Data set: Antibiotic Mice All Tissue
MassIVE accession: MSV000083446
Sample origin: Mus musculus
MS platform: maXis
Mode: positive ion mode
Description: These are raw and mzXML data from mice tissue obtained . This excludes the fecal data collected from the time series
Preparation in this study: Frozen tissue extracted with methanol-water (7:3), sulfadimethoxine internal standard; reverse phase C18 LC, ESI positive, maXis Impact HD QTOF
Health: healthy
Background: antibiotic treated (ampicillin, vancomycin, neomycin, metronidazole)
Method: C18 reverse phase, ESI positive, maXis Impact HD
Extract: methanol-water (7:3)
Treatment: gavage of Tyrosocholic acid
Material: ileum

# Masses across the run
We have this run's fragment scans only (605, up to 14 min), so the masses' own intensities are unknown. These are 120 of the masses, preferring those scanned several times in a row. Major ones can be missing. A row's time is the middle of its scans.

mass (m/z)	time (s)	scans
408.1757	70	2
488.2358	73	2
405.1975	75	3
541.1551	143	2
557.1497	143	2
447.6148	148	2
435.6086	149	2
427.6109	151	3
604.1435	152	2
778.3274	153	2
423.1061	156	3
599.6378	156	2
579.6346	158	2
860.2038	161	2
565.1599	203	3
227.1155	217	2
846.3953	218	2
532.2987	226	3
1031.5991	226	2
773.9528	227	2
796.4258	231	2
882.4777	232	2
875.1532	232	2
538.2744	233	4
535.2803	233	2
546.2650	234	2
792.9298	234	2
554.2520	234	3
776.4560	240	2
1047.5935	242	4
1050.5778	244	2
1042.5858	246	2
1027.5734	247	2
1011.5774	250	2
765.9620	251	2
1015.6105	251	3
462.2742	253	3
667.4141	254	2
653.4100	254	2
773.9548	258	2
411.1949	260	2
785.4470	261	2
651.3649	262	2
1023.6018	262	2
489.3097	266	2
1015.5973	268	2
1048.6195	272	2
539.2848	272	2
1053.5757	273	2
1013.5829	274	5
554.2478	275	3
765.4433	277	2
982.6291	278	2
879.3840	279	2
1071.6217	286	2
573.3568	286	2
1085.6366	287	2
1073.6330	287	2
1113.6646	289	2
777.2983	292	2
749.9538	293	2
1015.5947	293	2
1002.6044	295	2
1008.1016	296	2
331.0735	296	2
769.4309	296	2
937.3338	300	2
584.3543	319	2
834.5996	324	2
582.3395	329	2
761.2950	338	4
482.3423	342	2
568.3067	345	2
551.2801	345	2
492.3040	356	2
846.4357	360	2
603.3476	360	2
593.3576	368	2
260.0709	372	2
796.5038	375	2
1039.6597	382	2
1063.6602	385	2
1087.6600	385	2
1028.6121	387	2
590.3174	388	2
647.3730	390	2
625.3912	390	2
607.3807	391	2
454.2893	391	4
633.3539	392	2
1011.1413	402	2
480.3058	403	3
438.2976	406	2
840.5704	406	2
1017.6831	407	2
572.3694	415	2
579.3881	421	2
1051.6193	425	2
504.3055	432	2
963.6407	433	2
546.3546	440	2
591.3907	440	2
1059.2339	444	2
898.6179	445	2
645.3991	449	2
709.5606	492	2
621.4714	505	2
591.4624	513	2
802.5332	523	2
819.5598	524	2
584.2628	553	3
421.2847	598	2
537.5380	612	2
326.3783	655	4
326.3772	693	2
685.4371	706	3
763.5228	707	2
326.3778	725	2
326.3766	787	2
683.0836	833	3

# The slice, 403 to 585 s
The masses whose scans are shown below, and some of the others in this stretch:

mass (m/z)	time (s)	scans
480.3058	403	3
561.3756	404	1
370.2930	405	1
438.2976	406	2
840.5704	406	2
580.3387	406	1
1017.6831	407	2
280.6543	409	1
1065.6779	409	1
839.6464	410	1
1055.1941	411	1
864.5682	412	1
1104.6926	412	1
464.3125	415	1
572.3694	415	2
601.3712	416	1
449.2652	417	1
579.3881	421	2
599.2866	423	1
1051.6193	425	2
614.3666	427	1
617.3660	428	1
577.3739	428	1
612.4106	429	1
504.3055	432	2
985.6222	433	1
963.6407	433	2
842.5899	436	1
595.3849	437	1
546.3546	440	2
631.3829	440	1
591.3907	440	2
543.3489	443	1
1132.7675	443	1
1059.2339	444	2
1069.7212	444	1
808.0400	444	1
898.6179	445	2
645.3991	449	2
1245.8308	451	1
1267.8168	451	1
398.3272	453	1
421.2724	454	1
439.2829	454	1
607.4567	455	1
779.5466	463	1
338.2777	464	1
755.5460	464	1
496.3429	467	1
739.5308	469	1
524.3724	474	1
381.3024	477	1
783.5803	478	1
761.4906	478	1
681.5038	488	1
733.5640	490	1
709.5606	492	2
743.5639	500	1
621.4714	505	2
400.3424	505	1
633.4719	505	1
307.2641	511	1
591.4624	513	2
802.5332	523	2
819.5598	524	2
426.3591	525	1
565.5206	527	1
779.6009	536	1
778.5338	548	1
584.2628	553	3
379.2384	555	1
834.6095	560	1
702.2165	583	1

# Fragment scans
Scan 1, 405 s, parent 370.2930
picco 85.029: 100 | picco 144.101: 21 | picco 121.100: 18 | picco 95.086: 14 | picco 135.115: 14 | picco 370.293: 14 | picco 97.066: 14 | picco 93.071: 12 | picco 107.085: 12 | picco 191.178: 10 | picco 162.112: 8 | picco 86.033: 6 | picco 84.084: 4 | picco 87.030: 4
Ion formula probably C21H40NO4+. A better scan would help confirm this. (p = 0.81).
Peak formulas, by exact mass:
- 85.029: C4H5O2+
- 93.071: C7H9+
- 95.086: C7H11+
- 97.066: C6H9O+
- 107.085: C8H11+
- 121.100: C9H13+
- 135.115: C10H15+
- 144.101: C7H14NO2+
- 162.112: C7H16NO3+
- 191.178: C14H23+
- 370.293: C21H40NO4+ (precursor)

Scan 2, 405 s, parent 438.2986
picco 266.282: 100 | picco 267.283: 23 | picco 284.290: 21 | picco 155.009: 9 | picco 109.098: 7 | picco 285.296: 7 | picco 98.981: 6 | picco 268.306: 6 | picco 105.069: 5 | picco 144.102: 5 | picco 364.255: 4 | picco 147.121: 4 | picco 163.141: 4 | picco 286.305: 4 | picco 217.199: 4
A weak lead: LPE O-16:1, C21H44NO6P, [M+H]+. A better scan would help confirm this. (p = 0.64).
Peak formulas, by exact mass:
- 105.069: C8H9+
- 144.102: C7H14NO2+
- 155.009: C3H8O5P+
- 266.282: C18H36N+

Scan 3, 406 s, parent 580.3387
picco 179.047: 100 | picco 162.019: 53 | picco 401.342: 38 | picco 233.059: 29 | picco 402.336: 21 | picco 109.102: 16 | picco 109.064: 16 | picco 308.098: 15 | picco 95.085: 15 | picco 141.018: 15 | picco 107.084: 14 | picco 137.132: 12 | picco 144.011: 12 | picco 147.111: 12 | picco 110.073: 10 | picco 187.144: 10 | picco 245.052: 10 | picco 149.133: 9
Ion formula probably C30H50N3O6S+. A better scan would help confirm this. (p = 0.52).
Peak formulas, by exact mass:
- 95.085: C7H11+
- 107.084: C8H11+
- 109.064: C7H9O+
- 109.102: C8H13+
- 137.132: C10H17+
- 141.018: C6H5O4+
- 144.011: C5H6NO2S+
- 147.111: C6H15N2O2+
- 149.133: C11H17+
- 187.144: C9H19N2O2+
Structure candidates for C30H49N3O6S [M+H]+, most likely first:
- CC(C)=CCCC(C)=CCCC(C)=CCCC(C)=CCSCC(NC(=O)CCC(N)C(=O)O)C(=O)NCC(=O)O 0.28
- CC(C)=CCCC(C)=CCCC(C)=CCCC(C)=CCNC(CCC(=O)NC(CS)C(=O)NCC(=O)O)C(=O)O 0.04
- something else 0.68

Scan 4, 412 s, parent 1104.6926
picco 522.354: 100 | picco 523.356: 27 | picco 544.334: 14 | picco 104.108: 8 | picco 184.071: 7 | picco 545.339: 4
Ion formula probably C56H104N3O14P2+. Another ion of the same compound would help confirm this. Much of the strong signal is not assigned to this ion.

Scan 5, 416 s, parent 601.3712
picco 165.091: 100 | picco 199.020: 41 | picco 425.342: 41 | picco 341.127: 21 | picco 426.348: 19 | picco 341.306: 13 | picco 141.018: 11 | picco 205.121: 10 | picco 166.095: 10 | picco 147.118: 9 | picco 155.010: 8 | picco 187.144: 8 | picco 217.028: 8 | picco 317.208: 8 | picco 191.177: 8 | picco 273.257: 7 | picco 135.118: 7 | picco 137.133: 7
Ion formula probably C33H54NaO8+. Another ion of the same compound would help confirm this. (p = 0.66).
Peak formulas, by exact mass:
- 135.118: C10H15+
- 137.133: C10H17+
- 141.018: C6H5O4+
- 147.118: C11H15+
- 165.091: C10H13O2+
- 341.127: C16H21O8+
- 341.306: C21H41O3+

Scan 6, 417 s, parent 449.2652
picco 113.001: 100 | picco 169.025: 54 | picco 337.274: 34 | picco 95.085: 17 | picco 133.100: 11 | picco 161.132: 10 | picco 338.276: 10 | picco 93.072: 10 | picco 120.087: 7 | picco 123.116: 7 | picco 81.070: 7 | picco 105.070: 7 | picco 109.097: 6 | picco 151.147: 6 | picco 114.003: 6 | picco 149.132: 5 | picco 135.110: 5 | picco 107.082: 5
Likely formula C22H41O7P ([M+H]+, ion C22H42O7P+). (p = 0.89).
Peak formulas, by exact mass:
- 81.070: C6H9+
- 95.085: C7H11+
- 105.070: C8H9+
- 113.001: CH6O4P+
- 123.116: C9H15+
- 133.100: C10H13+
- 149.132: C11H17+
- 151.147: C11H19+
- 161.132: C12H17+
- 169.025: C4H10O5P+
- 337.274: C21H37O3+
Structure candidates for C22H41O7P [M+H]+, most likely first:
- CCCCCC=CCC=CCCCCCCCC(=O)OCC(O)COP(=O)(O)OC 0.48
- CCCCCC=CCC=CCCCCCCCC(=O)OC(CO)COP(=O)(O)OC (in silico) 0.05
- something else 0.47

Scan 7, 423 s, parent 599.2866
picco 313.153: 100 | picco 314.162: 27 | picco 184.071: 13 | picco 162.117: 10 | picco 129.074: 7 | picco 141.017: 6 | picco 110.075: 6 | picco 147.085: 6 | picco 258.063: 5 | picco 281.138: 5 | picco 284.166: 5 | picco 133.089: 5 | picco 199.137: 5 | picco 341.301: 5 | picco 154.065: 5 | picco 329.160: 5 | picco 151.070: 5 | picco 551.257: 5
Likely formula C34H38N4O6 ([M+H]+, ion C34H39N4O6+). (p = 0.85). Class: Tetrapyrroles and derivatives. A better scan would help confirm this.
Peak formulas, by exact mass:
- 141.017: C6H5O4+
- 151.070: C4H11N2O4+
- 154.065: C11H8N+
- 184.071: C7H10N3O3+
- 284.166: C18H22NO2+
- 329.160: C17H21N4O3+
Structure candidates for C34H38N4O6 [M+H]+, most likely first:
- C=CC1=C(C)C(=Cc2[nH]c(Cc3[nH]c(C=C4NC(=O)C(C)=C4C=C)c(C)c3CCC(=O)O)c(CCC(=O)OC)c2C)NC1=O 0.14
- C=CC1=C(C)C(=O)NC1=Cc1[nH]c(C(C)c2[nH]c(C=C3NC(=O)C(C)=C3C=C)c(C)c2CCC(=O)O)c(CCC(=O)O)c1C 0.08
- C=CC1=C(C)C(=Cc2[nH]c(Cc3[nH]c(C=C4NC(=O)C(C)=C4C=C)c(C)c3CCC(=O)OC)c(CCC(=O)O)c2C)NC1=O 0.06
- C=CC1=C(C)C(=O)NC1=Cc1[nH]c(Cc2[nH]c(C=C3NC(=O)C(C)=C3C=C)c(C)c2CCC(=O)OC)c(CCC(=O)O)c1C 0.04
- something else 0.68

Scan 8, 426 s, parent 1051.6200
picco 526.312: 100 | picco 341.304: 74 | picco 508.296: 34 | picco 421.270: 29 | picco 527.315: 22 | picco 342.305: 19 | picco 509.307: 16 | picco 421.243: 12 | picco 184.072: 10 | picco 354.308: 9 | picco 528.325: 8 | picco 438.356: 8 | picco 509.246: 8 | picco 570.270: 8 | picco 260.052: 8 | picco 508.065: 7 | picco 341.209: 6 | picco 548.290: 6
The ion is C48H97N2O18P2+. (p = 0.95).
Peak formulas, by exact mass:
- 184.072: C5H15NO4P+
- 438.356: C26H48NO4+

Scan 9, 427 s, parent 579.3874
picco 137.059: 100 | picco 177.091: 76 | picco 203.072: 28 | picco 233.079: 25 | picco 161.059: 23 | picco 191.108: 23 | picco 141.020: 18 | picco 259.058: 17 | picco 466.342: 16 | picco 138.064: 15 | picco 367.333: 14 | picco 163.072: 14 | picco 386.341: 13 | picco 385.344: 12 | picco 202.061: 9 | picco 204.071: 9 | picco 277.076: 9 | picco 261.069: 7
Ion formula probably C33H55O8+. (p = 0.88).
Peak formulas, by exact mass:
- 137.059: C8H9O2+
- 141.020: C6H5O4+
- 161.059: C10H9O2+
- 177.091: C11H13O2+
- 191.108: C12H15O2+
- 203.072: C12H11O3+
- 233.079: C13H13O4+
- 259.058: C14H11O5+
- 367.333: C27H43+
- 385.344: C27H45O+

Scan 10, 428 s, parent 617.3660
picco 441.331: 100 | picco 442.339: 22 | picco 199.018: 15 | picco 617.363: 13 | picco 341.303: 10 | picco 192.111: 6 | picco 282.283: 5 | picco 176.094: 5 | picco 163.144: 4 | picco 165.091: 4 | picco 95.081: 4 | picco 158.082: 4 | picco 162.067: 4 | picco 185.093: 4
Likely formula C33H54O9 ([M+Na]+, ion C33H54NaO9+). (p = 0.76).
Peak formulas, by exact mass:
- 165.091: C10H13O2+
- 185.093: C11H14NaO+
- 341.303: C21H41O3+
- 441.331: C27H46NaO3+
- 617.363: C33H54NaO9+ (precursor)

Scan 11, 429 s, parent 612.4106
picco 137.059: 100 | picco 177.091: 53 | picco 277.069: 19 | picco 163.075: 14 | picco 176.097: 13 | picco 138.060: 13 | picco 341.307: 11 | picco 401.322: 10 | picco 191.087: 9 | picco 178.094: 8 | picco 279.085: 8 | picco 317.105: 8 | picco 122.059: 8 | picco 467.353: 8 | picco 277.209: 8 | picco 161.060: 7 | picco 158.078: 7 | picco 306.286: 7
Appears at about the same time as scan 10, and together they fit one molecule, C33H54O9, as [M+Na]+ there and [M+NH4]+ here. The ion is then C33H58NO9+.
Peak formulas, by exact mass:
- 137.059: C8H9O2+
- 161.060: C10H9O2+
- 163.075: C10H11O2+
- 177.091: C11H13O2+
- 191.087: C15H11+
- 277.069: C14H13O6+
- 279.085: C14H15O6+
- 341.307: C21H41O3+

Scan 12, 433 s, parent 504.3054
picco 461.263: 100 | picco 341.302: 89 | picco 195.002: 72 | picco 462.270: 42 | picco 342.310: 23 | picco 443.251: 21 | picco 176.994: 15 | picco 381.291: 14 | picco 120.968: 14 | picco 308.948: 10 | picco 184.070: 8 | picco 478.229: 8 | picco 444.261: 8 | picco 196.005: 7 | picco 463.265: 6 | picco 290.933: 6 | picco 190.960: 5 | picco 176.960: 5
Likely the lipid LPE 18:0 (C23H48NO7P, [M+Na]+). (p = 0.88).
Peak formulas, by exact mass:
- 120.968: C2H2O4P+
- 195.002: C3H9NaO6P+
- 341.302: C21H41O3+
- 443.251: C21H41NaO6P+ (loss of C2H7NO)
- 461.263: C21H43NaO7P+ (loss of C2H5N)

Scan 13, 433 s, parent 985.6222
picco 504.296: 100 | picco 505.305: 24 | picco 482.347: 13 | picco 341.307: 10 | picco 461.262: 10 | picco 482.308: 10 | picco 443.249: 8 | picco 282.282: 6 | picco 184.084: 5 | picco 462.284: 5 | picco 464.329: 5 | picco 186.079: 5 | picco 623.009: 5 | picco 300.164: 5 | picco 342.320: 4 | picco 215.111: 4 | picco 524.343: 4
Appears at about the same time as scan 12, and the two masses fit one molecule, C23H48NO7P, as [M+Na]+ there and [2M+Na]+ here. The ion is then C46H96N2NaO14P2+.
Peak formulas, by exact mass:
- 282.282: C18H36NO+

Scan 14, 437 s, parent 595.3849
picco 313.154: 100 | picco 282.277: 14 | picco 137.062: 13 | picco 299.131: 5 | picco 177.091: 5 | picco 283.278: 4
Ion formula probably C33H55O9+. Another ion of the same compound would help confirm this. Much of the strong signal is not assigned to this ion.

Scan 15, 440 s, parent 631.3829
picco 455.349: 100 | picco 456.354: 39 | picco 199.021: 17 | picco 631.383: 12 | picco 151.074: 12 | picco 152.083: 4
Likely formula C34H56O9 ([M+Na]+, ion C34H56NaO9+). (p = 0.82).
Peak formulas, by exact mass:
- 199.021: C6H8NaO6+
- 455.349: C28H48NaO3+
- 631.383: C34H56NaO9+ (precursor)

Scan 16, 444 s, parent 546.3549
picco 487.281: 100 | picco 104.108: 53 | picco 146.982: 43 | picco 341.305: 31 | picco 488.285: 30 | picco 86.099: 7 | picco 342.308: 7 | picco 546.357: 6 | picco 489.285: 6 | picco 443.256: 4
A weak lead: LPC 18:0, C26H54NO7P, [M+Na]+. (p = 0.54).
Peak formulas, by exact mass:
- 104.108: C5H14NO+
- 341.305: C21H41O3+
- 487.281: C23H45NaO7P+ (loss of C3H9N)
- 546.357: C26H54NNaO7P+ (precursor)

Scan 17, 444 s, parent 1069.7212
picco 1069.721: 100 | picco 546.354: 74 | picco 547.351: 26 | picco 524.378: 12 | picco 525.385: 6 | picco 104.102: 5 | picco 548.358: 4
Elutes with scan 16, and the two masses fit one molecule, C26H54NO7P, as [M+Na]+ there and [2M+Na]+ here. So this ion is probably C52H108N2NaO14P2+.

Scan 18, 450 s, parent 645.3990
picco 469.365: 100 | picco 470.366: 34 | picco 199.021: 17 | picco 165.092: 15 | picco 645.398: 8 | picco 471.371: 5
Likely formula C35H58O9 ([M+Na]+, ion C35H58NaO9+). A better scan would help confirm this. (p = 0.91).
Peak formulas, by exact mass:
- 165.092: C10H13O2+
- 199.021: C6H8NaO6+
- 469.365: C29H50NaO3+
- 645.398: C35H58NaO9+ (precursor)

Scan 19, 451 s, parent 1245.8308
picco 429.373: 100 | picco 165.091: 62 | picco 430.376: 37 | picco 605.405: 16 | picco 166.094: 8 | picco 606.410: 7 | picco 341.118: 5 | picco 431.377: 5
Ion formula probably C70H117O18+. A better scan would help confirm this. (p = 0.75).
Peak formulas, by exact mass:
- 165.091: C10H13O2+
- 341.118: C23H17O3+
- 429.373: C29H49O2+

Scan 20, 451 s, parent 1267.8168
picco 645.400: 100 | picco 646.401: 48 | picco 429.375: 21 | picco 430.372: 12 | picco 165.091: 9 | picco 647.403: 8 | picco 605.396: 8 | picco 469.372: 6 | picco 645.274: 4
Appears at about the same time as scan 18, and the two masses fit one molecule, C35H58O9, as [M+Na]+ there and [2M+Na]+ here. So this ion is probably C70H116NaO18+.

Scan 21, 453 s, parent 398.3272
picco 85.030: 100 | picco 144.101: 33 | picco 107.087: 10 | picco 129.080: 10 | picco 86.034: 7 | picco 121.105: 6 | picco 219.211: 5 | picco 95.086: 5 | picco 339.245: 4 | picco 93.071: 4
The ion is C23H44NO4+. Much of the strong signal is not assigned to this ion.

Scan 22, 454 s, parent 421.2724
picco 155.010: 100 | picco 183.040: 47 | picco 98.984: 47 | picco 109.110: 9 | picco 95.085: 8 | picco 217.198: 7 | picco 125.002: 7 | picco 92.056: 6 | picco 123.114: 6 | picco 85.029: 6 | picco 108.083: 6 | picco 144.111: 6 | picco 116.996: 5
Ion formula probably C21H42O6P+. (p = 0.58).
Peak formulas, by exact mass:
- 85.029: C4H5O2+
- 95.085: C7H11+
- 98.984: H4O4P+
- 155.010: C3H8O5P+
- 183.040: C5H12O5P+

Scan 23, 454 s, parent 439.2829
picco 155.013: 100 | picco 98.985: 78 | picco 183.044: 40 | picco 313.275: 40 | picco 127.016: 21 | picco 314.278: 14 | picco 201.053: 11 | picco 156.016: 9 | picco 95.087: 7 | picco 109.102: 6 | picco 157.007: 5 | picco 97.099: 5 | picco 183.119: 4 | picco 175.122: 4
The ion is C21H44O7P+.

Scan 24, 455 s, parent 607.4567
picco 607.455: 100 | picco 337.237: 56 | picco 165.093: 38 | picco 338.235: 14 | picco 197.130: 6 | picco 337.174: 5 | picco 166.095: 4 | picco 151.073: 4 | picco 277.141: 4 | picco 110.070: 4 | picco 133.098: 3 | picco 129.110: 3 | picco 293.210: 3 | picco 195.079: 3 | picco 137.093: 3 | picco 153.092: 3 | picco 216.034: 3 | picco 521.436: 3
Ion formula probably C34H64NaO7+.
Peak formulas, by exact mass:
- 137.093: C7H14NaO+
- 151.073: C7H12NaO2+
- 153.092: C9H13O2+
- 165.093: C10H13O2+
- 607.455: C34H64NaO7+ (precursor)

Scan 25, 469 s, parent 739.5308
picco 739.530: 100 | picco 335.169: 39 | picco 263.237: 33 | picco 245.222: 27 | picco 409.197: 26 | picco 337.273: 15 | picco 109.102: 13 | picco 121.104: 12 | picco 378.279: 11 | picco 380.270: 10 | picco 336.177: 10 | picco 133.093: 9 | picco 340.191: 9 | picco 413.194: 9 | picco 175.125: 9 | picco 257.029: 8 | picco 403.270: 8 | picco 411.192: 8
Ion formula probably C42H76O8P+.

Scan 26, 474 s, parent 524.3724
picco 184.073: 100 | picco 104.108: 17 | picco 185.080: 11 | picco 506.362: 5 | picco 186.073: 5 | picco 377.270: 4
The ion is C26H55NO7P+. (p = 0.98). Class: Glycerophospholipids. A better scan would help confirm this.
Peak formulas, by exact mass:
- 104.108: C5H14NO+
- 184.073: C5H15NO4P+
- 185.080: C9H13O4+
- 377.270: C23H37O4+
- 506.362: C26H53NO6P+ (loss of H2O)

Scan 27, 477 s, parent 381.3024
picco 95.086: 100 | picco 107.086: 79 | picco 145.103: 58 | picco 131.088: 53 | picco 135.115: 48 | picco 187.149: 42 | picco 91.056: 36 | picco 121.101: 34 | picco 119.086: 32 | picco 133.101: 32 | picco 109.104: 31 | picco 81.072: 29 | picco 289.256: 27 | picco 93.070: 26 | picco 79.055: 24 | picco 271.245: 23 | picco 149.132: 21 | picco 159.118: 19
A weak lead: MG 20:3, C23H40O4, [M+H]+. (p = 0.55).
Peak formulas, by exact mass:
- 79.055: C6H7+
- 81.072: C6H9+
- 91.056: C7H7+
- 93.070: C7H9+
- 95.086: C7H11+
- 107.086: C8H11+
- 119.086: C9H11+
- 121.101: C9H13+
- 133.101: C10H13+
- 135.115: C10H15+
- 149.132: C11H17+
- 159.118: C12H15+
- 187.149: C14H19+
- 271.245: C20H31+
- 289.256: C20H33O+ (loss of C3H8O3)

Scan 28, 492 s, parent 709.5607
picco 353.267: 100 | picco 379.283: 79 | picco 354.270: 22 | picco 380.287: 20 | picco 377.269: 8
Ion formula probably C42H77O8+. Another ion of the same compound would help confirm this. (p = 0.55).
Peak formulas, by exact mass:
- 353.267: C21H37O4+
- 377.269: C23H37O4+
- 379.283: C23H39O4+

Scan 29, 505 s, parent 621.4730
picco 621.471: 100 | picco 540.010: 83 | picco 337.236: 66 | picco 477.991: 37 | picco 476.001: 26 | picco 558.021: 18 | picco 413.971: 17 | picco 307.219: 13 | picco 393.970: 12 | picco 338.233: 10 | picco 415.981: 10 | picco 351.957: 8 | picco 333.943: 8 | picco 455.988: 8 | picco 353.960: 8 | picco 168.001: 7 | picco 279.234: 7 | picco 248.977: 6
The ion is C35H66NaO7+. Another ion of the same compound would help confirm this. Much of the strong signal is not assigned to this ion.

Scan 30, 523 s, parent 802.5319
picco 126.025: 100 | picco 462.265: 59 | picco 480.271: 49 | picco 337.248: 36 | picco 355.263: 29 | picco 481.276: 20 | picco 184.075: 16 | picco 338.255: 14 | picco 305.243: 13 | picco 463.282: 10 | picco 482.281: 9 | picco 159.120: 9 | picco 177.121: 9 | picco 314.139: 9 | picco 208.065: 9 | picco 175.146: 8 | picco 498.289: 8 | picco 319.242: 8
Ion formula probably C44H78NNaO8P+. Another ion of the same compound would help confirm this. (p = 0.52).
Peak formulas, by exact mass:
- 462.265: C22H41NO7P+

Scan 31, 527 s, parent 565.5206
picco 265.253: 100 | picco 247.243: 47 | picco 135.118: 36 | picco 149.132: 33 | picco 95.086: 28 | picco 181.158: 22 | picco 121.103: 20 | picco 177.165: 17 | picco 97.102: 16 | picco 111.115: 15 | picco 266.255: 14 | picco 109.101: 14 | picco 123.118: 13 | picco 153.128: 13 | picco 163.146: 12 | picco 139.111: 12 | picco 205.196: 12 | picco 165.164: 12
The ion is C36H69O4+. A better scan would help confirm this. (p = 0.95).
Peak formulas, by exact mass:
- 95.086: C7H11+
- 97.102: C7H13+
- 109.101: C8H13+
- 111.115: C8H15+
- 121.103: C9H13+
- 123.118: C9H15+
- 135.118: C10H15+
- 139.111: C9H15O+
- 149.132: C11H17+
- 153.128: C10H17O+
- 165.164: C12H21+
- 177.165: C13H21+
- 181.158: C12H21O+
- 205.196: C15H25+
- 247.243: C18H31+
- 265.253: C18H33O+

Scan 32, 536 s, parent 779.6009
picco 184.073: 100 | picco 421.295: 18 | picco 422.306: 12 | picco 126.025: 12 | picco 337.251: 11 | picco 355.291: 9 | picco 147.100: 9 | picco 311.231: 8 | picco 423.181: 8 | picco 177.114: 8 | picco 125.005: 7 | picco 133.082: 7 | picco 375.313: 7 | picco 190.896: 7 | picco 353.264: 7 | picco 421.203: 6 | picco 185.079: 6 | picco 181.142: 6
Ion formula probably C45H84N2O6P+. (p = 0.52).
Peak formulas, by exact mass:
- 147.100: C7H15O3+
- 184.073: C5H15NO4P+

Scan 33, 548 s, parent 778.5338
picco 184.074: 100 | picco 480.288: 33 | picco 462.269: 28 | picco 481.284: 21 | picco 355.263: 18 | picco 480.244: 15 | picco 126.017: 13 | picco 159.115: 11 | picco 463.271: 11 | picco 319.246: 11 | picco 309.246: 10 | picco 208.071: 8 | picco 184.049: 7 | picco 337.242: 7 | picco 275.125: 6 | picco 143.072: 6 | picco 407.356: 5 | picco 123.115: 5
Likely formula C44H76NO8P ([M+H]+, ion C44H77NO8P+). (p = 0.77).
Peak formulas, by exact mass:
- 126.017: C5H4NO3+
- 208.071: C7H15NO4P+
- 319.246: C17H35O5+
- 480.288: C26H43NO5P+

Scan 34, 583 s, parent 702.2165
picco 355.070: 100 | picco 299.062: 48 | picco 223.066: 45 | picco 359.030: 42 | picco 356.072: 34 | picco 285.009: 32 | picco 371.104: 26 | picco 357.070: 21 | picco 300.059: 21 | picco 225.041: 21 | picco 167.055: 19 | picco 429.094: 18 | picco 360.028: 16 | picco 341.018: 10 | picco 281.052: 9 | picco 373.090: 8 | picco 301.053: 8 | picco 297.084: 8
Likely siloxane background ion. (p = 0.95)

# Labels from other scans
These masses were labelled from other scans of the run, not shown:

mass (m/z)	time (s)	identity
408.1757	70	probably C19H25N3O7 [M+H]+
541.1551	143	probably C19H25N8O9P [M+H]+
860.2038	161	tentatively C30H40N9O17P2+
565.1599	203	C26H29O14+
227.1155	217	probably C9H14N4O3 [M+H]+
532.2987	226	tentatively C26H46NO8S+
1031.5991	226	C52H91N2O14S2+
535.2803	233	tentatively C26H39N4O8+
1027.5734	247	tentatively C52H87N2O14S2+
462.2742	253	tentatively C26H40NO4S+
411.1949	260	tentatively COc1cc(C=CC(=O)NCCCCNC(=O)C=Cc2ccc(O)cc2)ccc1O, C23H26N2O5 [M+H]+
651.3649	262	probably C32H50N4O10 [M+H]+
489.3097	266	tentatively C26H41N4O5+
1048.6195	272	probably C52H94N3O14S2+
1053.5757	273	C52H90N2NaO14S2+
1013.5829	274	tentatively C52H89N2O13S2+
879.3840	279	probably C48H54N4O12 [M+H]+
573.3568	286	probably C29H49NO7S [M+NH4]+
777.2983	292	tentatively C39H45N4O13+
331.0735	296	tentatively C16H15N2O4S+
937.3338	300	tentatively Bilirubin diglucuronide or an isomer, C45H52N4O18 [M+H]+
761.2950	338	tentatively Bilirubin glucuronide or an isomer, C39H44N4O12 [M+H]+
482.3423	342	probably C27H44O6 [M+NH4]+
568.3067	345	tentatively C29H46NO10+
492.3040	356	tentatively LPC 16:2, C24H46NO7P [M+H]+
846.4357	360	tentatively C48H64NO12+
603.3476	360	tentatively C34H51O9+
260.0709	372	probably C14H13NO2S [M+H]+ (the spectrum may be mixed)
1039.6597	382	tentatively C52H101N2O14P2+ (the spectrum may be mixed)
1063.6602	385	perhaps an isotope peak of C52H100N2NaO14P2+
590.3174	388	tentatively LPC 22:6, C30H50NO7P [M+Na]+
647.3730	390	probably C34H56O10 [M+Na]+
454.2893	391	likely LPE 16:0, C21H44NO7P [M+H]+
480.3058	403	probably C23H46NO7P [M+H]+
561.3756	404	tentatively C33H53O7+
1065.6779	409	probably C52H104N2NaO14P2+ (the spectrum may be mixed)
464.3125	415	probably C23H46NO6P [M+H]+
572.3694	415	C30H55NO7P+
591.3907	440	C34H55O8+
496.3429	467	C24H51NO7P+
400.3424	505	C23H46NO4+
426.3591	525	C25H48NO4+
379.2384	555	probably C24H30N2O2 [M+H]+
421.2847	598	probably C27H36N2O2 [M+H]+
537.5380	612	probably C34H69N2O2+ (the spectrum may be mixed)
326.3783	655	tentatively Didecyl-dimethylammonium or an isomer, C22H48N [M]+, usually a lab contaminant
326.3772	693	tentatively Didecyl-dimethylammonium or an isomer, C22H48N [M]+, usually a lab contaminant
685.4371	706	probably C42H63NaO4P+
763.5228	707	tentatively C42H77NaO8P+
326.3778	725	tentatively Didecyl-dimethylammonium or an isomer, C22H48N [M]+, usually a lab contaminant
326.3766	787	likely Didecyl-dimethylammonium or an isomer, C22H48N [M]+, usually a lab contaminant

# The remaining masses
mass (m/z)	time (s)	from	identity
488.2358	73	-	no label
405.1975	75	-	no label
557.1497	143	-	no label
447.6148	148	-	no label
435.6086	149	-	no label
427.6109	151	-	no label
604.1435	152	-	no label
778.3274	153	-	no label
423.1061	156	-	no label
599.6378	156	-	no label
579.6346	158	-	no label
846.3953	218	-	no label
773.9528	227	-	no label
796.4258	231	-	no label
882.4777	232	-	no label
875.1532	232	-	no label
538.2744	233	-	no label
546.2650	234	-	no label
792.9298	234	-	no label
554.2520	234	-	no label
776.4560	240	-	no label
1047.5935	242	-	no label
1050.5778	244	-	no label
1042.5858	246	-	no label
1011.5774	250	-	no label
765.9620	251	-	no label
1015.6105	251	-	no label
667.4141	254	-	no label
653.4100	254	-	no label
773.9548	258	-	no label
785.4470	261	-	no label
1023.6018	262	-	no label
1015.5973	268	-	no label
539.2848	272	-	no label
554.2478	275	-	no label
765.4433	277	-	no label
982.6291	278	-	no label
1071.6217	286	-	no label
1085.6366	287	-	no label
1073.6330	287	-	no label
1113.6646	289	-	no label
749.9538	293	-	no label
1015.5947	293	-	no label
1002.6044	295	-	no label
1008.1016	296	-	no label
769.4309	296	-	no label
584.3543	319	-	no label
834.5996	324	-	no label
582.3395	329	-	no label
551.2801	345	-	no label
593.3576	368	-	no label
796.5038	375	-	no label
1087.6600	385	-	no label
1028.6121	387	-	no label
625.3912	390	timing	probably [M+H]+ of the molecule that gives 647.3730 (C34H56O10)
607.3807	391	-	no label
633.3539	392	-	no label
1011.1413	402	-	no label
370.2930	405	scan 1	tentatively C21H40NO4+
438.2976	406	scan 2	tentatively LPE O-16:1, C21H44NO6P [M+H]+
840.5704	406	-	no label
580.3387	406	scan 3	tentatively C30H50N3O6S+
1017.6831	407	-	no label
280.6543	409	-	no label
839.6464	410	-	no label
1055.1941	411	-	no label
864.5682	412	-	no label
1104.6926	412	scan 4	tentatively C56H104N3O14P2+ (the spectrum may be mixed)
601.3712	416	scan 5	tentatively C33H54NaO8+
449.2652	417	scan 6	probably C22H41O7P [M+H]+
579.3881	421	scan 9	tentatively C33H55O8+
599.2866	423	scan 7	probably C34H38N4O6 [M+H]+
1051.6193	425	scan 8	C48H97N2O18P2+
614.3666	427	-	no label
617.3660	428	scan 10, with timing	probably [M+Na]+ of the molecule that gives 612.4106 (C33H54O9)
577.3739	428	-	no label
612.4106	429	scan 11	probably C33H54O9 [M+NH4]+
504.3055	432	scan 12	likely LPE 18:0, C23H48NO7P [M+Na]+
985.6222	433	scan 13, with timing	probably [2M+Na]+ of the molecule that gives 504.3055 (likely LPE 18:0)
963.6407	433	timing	probably [2M+H]+ of the molecule that gives 504.3055 (likely LPE 18:0)
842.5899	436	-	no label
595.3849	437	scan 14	tentatively C33H55O9+ (the spectrum may be mixed)
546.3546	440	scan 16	tentatively LPC 18:0, C26H54NO7P [M+Na]+
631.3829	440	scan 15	probably C34H56O9 [M+Na]+
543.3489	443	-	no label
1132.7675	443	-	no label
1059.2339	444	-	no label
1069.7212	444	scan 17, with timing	probably [2M+Na]+ of the molecule that gives 546.3546 (tentatively LPC 18:0)
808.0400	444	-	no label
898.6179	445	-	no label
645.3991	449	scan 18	probably C35H58O9 [M+Na]+
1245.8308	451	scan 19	tentatively C70H117O18+
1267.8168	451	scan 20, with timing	probably [2M+Na]+ of the molecule that gives 645.3991 (C35H58O9)
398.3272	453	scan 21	probably C23H44NO4+ (the spectrum may be mixed)
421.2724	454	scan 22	tentatively C21H42O6P+
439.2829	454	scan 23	probably C21H44O7P+
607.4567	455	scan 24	tentatively C34H64NaO7+
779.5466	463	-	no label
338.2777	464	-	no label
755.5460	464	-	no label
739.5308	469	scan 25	tentatively C42H76O8P+
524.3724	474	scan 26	probably C26H55NO7P+
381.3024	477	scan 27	tentatively MG 20:3, C23H40O4 [M+H]+
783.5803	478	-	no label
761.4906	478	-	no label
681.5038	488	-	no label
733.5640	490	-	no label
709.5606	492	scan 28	tentatively C42H77O8+
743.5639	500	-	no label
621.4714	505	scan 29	probably C35H66NaO7+ (the spectrum may be mixed)
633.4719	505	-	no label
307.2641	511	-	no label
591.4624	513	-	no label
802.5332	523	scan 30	tentatively C44H78NNaO8P+
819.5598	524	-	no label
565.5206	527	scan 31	probably C36H69O4+
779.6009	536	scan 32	tentatively C45H84N2O6P+
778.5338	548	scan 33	probably C44H76NO8P [M+H]+
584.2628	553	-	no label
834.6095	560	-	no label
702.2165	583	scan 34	probably a siloxane background ion
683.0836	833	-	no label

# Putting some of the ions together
- At 390 s, 2 masses probably come from one molecule, C34H56O10: 647.3730 [M+Na]+ and 625.3912 [M+H]+.
- At 429 s, 2 masses probably come from one molecule, C33H54O9: 612.4106 [M+NH4]+ and 617.3660 [M+Na]+.
- At 432 s, 3 masses probably come from one molecule, likely LPE 18:0 (C23H48NO7P): 504.3055 [M+Na]+, 963.6407 [2M+H]+ and 985.6222 [2M+Na]+.
- At 440 s, 2 masses probably come from one molecule, tentatively LPC 18:0 (C26H54NO7P): 546.3546 [M+Na]+ and 1069.7212 [2M+Na]+.
- At 449 s, 2 masses probably come from one molecule, C35H58O9: 645.3991 [M+Na]+ and 1267.8168 [2M+Na]+.